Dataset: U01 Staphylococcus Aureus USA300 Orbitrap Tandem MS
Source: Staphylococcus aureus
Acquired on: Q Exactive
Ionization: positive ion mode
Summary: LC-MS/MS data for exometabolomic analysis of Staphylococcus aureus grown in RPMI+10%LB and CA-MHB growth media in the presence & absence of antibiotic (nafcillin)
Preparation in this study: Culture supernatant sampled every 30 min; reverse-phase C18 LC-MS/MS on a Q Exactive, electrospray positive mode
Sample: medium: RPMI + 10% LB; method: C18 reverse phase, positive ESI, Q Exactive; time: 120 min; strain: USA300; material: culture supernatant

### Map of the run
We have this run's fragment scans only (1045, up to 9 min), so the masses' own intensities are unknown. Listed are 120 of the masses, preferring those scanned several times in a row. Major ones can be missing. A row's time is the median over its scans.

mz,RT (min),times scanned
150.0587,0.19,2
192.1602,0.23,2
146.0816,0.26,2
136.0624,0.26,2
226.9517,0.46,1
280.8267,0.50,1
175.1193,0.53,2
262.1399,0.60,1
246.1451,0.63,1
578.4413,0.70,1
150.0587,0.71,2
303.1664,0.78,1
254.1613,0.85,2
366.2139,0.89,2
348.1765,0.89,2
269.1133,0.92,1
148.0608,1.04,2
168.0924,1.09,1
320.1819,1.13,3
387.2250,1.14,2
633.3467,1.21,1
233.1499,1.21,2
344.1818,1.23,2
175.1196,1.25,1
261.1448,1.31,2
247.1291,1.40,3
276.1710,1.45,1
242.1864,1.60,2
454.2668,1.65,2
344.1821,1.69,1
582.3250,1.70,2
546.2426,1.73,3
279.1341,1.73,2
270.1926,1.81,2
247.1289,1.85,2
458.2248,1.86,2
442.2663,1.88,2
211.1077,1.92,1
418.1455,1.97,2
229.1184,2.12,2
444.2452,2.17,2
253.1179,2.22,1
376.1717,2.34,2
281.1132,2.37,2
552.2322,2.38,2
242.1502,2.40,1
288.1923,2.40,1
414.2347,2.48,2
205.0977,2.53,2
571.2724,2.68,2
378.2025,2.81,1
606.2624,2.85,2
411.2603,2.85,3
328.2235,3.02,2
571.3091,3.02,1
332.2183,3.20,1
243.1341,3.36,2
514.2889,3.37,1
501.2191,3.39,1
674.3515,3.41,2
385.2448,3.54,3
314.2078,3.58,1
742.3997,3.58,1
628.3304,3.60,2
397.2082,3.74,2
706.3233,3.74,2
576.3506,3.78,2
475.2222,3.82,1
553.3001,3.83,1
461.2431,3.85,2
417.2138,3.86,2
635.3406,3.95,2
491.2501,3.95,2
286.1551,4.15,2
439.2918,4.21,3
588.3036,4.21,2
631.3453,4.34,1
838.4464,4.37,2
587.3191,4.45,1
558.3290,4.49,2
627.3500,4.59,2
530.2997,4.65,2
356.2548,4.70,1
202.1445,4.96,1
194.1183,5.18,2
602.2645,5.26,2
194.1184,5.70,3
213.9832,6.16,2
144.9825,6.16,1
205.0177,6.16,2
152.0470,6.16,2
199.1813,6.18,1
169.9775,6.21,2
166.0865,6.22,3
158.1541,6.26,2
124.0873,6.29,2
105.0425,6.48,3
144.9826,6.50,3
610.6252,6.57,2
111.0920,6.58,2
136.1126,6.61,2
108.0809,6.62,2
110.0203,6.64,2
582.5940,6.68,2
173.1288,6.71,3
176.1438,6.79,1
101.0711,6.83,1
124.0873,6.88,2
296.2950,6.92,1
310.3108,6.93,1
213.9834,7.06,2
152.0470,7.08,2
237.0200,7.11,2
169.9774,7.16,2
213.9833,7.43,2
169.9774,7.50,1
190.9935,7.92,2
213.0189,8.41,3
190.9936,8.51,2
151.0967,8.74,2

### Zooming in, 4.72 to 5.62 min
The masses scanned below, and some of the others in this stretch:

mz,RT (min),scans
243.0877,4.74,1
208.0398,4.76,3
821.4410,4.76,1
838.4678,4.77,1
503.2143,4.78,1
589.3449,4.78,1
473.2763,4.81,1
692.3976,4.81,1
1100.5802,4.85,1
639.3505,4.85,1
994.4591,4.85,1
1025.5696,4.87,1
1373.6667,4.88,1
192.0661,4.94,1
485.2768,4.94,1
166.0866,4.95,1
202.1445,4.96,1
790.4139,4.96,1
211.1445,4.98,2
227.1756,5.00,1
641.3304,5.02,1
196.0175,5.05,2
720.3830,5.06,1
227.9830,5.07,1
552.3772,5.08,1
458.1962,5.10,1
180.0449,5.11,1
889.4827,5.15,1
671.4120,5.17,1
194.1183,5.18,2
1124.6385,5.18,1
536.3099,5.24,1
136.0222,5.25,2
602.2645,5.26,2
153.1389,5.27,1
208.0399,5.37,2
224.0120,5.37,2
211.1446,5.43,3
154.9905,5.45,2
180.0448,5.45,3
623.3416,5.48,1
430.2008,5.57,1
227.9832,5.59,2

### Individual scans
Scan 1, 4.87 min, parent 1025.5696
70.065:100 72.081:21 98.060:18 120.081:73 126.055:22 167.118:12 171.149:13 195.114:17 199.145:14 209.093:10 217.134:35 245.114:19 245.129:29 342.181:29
Ion formula probably C50H77N10O13+.
Assigned peaks:
- m/z 342.181 C19H24N3O3+
- m/z 245.129 C14H17N2O2+
- m/z 245.114 C10H17N2O5+
- m/z 217.134 C13H17N2O+
- m/z 209.093 C10H13N2O3+
- m/z 199.145 C10H19N2O2+
- m/z 195.114 C10H15N2O2+
- m/z 171.149 C9H19N2O+
- m/z 167.118 C9H15N2O+
- m/z 126.055 C6H8NO2+
- m/z 120.081 C8H10N+
- m/z 98.060 C5H8NO+
- m/z 72.081 C4H10N+
- m/z 70.065 C4H8N+

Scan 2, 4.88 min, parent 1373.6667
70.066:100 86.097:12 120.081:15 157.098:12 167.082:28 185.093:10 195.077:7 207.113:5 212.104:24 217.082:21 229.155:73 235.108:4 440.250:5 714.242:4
By mass alone: 157.098 C7H13N2O2+, 120.081 C8H10N+, 86.097 C5H12N+, 70.066 C4H8N+. Possible markers: 70.066 (proline immonium).

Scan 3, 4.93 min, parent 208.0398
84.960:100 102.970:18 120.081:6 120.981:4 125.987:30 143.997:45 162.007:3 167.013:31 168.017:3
Likely calcium adduct ion: CaC7H10N3O2+.

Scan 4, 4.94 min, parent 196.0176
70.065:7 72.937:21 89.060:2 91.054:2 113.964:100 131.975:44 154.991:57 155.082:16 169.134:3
Likely inorganic or metal-containing ion.

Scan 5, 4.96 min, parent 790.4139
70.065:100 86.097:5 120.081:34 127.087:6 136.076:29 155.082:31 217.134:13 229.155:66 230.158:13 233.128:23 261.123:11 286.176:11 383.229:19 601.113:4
Tentatively CCC(C)C(NC(=O)C1CCCN1C(=O)CNC(=O)C1CCCN1C(=O)C(Cc1ccccc1)NC(=O)C1CCCN1C(=O)C(N)Cc1ccc(O)cc1)C(=O)O or a related isomer (C41H55N7O9, [M+H]+).
Assigned peaks:
- m/z 286.176 C13H24N3O4+
- m/z 261.123 C14H17N2O3+
- m/z 233.128 C13H17N2O2+
- m/z 229.155 C11H21N2O3+
- m/z 217.134 C13H17N2O+
- m/z 155.082 C7H11N2O2+
- m/z 136.076 C8H10NO+
- m/z 127.087 C6H11N2O+
- m/z 120.081 C8H10N+
- m/z 86.097 C5H12N+
- m/z 70.065 C4H8N+

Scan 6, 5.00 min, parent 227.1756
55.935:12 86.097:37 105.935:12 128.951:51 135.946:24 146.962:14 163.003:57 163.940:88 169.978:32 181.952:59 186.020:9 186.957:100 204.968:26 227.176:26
Ion formula probably C12H23N2O2+. The call may need more than this one scan. Some main peaks are unassigned, so the spectrum may be mixed.

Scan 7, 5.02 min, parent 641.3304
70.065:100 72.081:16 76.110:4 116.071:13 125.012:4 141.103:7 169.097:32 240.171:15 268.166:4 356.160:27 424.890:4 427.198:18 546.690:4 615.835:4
Ion formula probably C32H45N6O8+.
Assigned peaks:
- m/z 427.198 C22H27N4O5+
- m/z 356.160 C19H22N3O4+
- m/z 240.171 C12H22N3O2+
- m/z 169.097 C8H13N2O2+
- m/z 141.103 C7H13N2O+
- m/z 116.071 C5H10NO2+
- m/z 72.081 C4H10N+
- m/z 70.065 C4H8N+

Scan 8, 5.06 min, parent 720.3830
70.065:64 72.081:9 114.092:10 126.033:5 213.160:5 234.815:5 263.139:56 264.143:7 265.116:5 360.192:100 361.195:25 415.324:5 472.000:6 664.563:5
Ion C35H54N5O11+, likely [M+H]+ of C35H53N5O11; structure open.
Assigned peaks:
- m/z 360.192 C19H26N3O4+
- m/z 263.139 C14H19N2O3+
- m/z 213.160 C11H21N2O2+
- m/z 114.092 C6H12NO+
- m/z 72.081 C4H10N+
- m/z 70.065 C4H8N+

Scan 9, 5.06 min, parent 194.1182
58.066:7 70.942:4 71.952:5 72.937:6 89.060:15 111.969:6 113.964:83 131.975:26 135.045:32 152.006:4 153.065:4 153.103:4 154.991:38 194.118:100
Ion formula probably C11H16NO2+. Some main peaks are unassigned, so the spectrum may be mixed.

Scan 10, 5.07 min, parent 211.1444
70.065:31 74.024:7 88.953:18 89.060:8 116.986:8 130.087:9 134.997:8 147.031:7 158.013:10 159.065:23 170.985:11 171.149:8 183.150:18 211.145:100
Ion formula C11H19N2O2+; adduct and structure open. May be an in-source fragment.

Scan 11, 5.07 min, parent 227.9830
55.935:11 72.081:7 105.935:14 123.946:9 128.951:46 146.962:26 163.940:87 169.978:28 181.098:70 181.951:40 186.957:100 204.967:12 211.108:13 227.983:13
Likely inorganic or metal-containing ion.

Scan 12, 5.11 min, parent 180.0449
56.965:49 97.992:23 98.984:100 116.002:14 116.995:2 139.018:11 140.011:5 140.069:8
Likely calcium adduct ion: CaC6H10N3O+.

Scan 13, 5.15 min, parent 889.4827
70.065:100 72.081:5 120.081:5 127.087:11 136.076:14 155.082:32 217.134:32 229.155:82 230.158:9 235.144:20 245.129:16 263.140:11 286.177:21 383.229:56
Tentatively CCC(C)C(NC(=O)C1CCCN1C(=O)CNC(=O)C1CCCN1C(=O)C(Cc1ccccc1)NC(=O)C1CCCN1C(=O)C(Cc1ccc(O)cc1)NC(=O)C(N)C(C)C)C(=O)O or a related isomer (C46H64N8O10, [M+H]+).
Assigned peaks:
- m/z 263.140 C14H19N2O3+
- m/z 245.129 C14H17N2O2+
- m/z 235.144 C13H19N2O2+
- m/z 229.155 C11H21N2O3+
- m/z 217.134 C13H17N2O+
- m/z 155.082 C7H11N2O2+
- m/z 136.076 C8H10NO+
- m/z 127.087 C6H11N2O+
- m/z 120.081 C8H10N+
- m/z 72.081 C4H10N+
- m/z 70.065 C4H8N+
Chance of each structure for C46H64N8O10 [M+H]+:
- CCC(C)C(NC(=O)C1CCCN1C(=O)CNC(=O)C1CCCN1C(=O)C(Cc1ccccc1)NC(=O)C1CCCN1C(=O)C(Cc1ccc(O)cc1)NC(=O)C(N)C(C)C)C(=O)O (0.23)
- CCC(C)C(NC(=O)C1CCCN1C(=O)CNC(=O)C1CCCN1C(=O)C(Cc1ccccc1)NC(=O)C1CCCN1C(=O)C(NC(=O)C(N)Cc1ccc(O)cc1)C(C)C)C(=O)O (in silico) (0.03)
- other (0.74)

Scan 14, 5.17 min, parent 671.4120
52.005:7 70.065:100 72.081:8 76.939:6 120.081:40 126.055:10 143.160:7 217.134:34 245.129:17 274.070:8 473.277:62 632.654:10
Tentatively CC(C)CC(NC(=O)C(Cc1ccccc1)NC(=O)C1CCCN1C(=O)C1CCCN1C(=O)C(NC(=O)C(N)C(C)C)C(C)C)C(=O)O or a related isomer (C35H54N6O7, [M+H]+).
Assigned peaks:
- m/z 473.277 C25H37N4O5+
- m/z 245.129 C14H17N2O2+
- m/z 217.134 C13H17N2O+
- m/z 126.055 C6H8NO2+
- m/z 120.081 C8H10N+
- m/z 72.081 C4H10N+
- m/z 70.065 C4H8N+

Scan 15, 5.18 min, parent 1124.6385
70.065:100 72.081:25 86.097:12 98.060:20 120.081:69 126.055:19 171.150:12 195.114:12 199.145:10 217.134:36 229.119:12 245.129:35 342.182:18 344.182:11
By mass alone: 126.055 C6H8NO2+, 120.081 C8H10N+, 86.097 C5H12N+, 72.081 C4H10N+, 70.065 C4H8N+. Possible markers: 120.081 (phenylalanine immonium), 70.065 (proline immonium).

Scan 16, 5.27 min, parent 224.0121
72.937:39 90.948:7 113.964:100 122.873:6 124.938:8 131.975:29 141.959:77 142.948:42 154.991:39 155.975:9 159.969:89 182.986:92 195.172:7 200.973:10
Likely inorganic or metal-containing ion.

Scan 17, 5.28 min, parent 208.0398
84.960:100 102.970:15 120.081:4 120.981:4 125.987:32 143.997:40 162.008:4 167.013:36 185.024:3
Likely calcium adduct ion: CaC7H10N3O2+.

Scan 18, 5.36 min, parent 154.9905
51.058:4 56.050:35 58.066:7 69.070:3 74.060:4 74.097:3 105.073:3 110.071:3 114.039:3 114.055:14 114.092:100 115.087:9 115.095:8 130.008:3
Unknown.

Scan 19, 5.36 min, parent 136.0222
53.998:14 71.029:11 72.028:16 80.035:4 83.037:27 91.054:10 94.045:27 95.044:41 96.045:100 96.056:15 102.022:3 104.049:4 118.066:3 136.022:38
Unassigned.

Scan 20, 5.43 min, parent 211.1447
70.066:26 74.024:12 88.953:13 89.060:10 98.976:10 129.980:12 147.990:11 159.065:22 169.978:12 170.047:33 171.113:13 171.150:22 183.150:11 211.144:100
Ion formula C11H19N2O2+; adduct and structure open.

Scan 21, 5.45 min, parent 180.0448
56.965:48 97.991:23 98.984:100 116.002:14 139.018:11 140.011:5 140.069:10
Likely calcium adduct ion: CaC6H10N3O+.

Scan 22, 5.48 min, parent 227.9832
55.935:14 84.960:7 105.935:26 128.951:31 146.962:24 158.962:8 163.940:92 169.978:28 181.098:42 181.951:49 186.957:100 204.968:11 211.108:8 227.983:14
Likely inorganic or metal-containing ion.

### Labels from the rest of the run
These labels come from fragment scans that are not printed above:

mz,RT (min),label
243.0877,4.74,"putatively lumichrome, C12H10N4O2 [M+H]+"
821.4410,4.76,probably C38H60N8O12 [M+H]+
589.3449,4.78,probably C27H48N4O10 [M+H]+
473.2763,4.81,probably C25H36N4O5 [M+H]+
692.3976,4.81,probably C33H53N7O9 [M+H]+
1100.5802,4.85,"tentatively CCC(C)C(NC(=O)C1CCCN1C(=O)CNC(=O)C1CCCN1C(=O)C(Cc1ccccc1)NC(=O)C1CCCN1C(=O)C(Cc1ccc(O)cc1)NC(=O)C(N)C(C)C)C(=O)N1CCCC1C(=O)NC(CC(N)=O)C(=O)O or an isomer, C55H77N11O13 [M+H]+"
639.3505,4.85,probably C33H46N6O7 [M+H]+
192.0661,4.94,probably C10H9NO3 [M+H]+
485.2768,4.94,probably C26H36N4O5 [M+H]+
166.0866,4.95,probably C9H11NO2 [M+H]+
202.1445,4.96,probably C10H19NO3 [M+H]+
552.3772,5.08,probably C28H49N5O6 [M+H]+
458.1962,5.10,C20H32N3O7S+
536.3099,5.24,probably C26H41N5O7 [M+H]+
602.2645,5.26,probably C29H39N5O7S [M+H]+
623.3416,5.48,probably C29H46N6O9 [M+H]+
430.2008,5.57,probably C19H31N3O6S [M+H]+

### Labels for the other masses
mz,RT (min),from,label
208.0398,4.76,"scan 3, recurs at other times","probably a calcium adduct ion (perhaps background, or a peak's tail)"
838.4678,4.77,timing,probably [M+NH4]+ of the molecule that gives 821.4410 (C38H60N8O12)
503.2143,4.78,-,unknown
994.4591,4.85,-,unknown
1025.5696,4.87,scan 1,tentatively C50H77N10O13+
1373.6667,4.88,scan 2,unknown
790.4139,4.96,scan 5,"tentatively CCC(C)C(NC(=O)C1CCCN1C(=O)CNC(=O)C1CCCN1C(=O)C(Cc1ccccc1)NC(=O)C1CCCN1C(=O)C(N)Cc1ccc(O)cc1)C(=O)O or an isomer, C41H55N7O9 [M+H]+"
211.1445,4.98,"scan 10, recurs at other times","probably C11H19N2O2+ (perhaps background, or a peak's tail)"
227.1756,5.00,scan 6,tentatively C12H23N2O2+ (the spectrum may be mixed)
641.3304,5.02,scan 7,tentatively C32H45N6O8+
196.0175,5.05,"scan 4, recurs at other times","probably an inorganic or metal-containing ion (perhaps background, or a peak's tail)"
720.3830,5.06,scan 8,probably C35H53N5O11 [M+H]+
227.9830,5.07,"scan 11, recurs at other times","probably an inorganic or metal-containing ion (perhaps background, or a peak's tail)"
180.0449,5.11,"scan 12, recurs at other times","probably a calcium adduct ion (perhaps background, or a peak's tail)"
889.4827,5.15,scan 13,"tentatively CCC(C)C(NC(=O)C1CCCN1C(=O)CNC(=O)C1CCCN1C(=O)C(Cc1ccccc1)NC(=O)C1CCCN1C(=O)C(Cc1ccc(O)cc1)NC(=O)C(N)C(C)C)C(=O)O or an isomer, C46H64N8O10 [M+H]+"
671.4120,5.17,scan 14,"tentatively CC(C)CC(NC(=O)C(Cc1ccccc1)NC(=O)C1CCCN1C(=O)C1CCCN1C(=O)C(NC(=O)C(N)C(C)C)C(C)C)C(=O)O or an isomer, C35H54N6O7 [M+H]+"
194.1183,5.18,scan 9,tentatively C11H16NO2+ (the spectrum may be mixed)
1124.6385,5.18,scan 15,unknown
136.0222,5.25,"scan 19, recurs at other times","unknown (perhaps background, or a peak's tail)"
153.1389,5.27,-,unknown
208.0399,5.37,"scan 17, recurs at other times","probably a calcium adduct ion (perhaps background, or a peak's tail)"
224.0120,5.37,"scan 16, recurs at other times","probably an inorganic or metal-containing ion (perhaps background, or a peak's tail)"
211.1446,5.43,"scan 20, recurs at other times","probably C11H19N2O2+ (perhaps background, or a peak's tail)"
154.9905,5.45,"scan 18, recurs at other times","unknown (perhaps background, or a peak's tail)"
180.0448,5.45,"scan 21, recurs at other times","probably a calcium adduct ion (perhaps background, or a peak's tail)"
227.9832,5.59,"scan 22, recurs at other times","probably an inorganic or metal-containing ion (perhaps background, or a peak's tail)"

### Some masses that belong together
- At 4.76 min, 2 masses probably come from one molecule, C38H60N8O12: 821.4410 [M+H]+ and 838.4678 [M+NH4]+.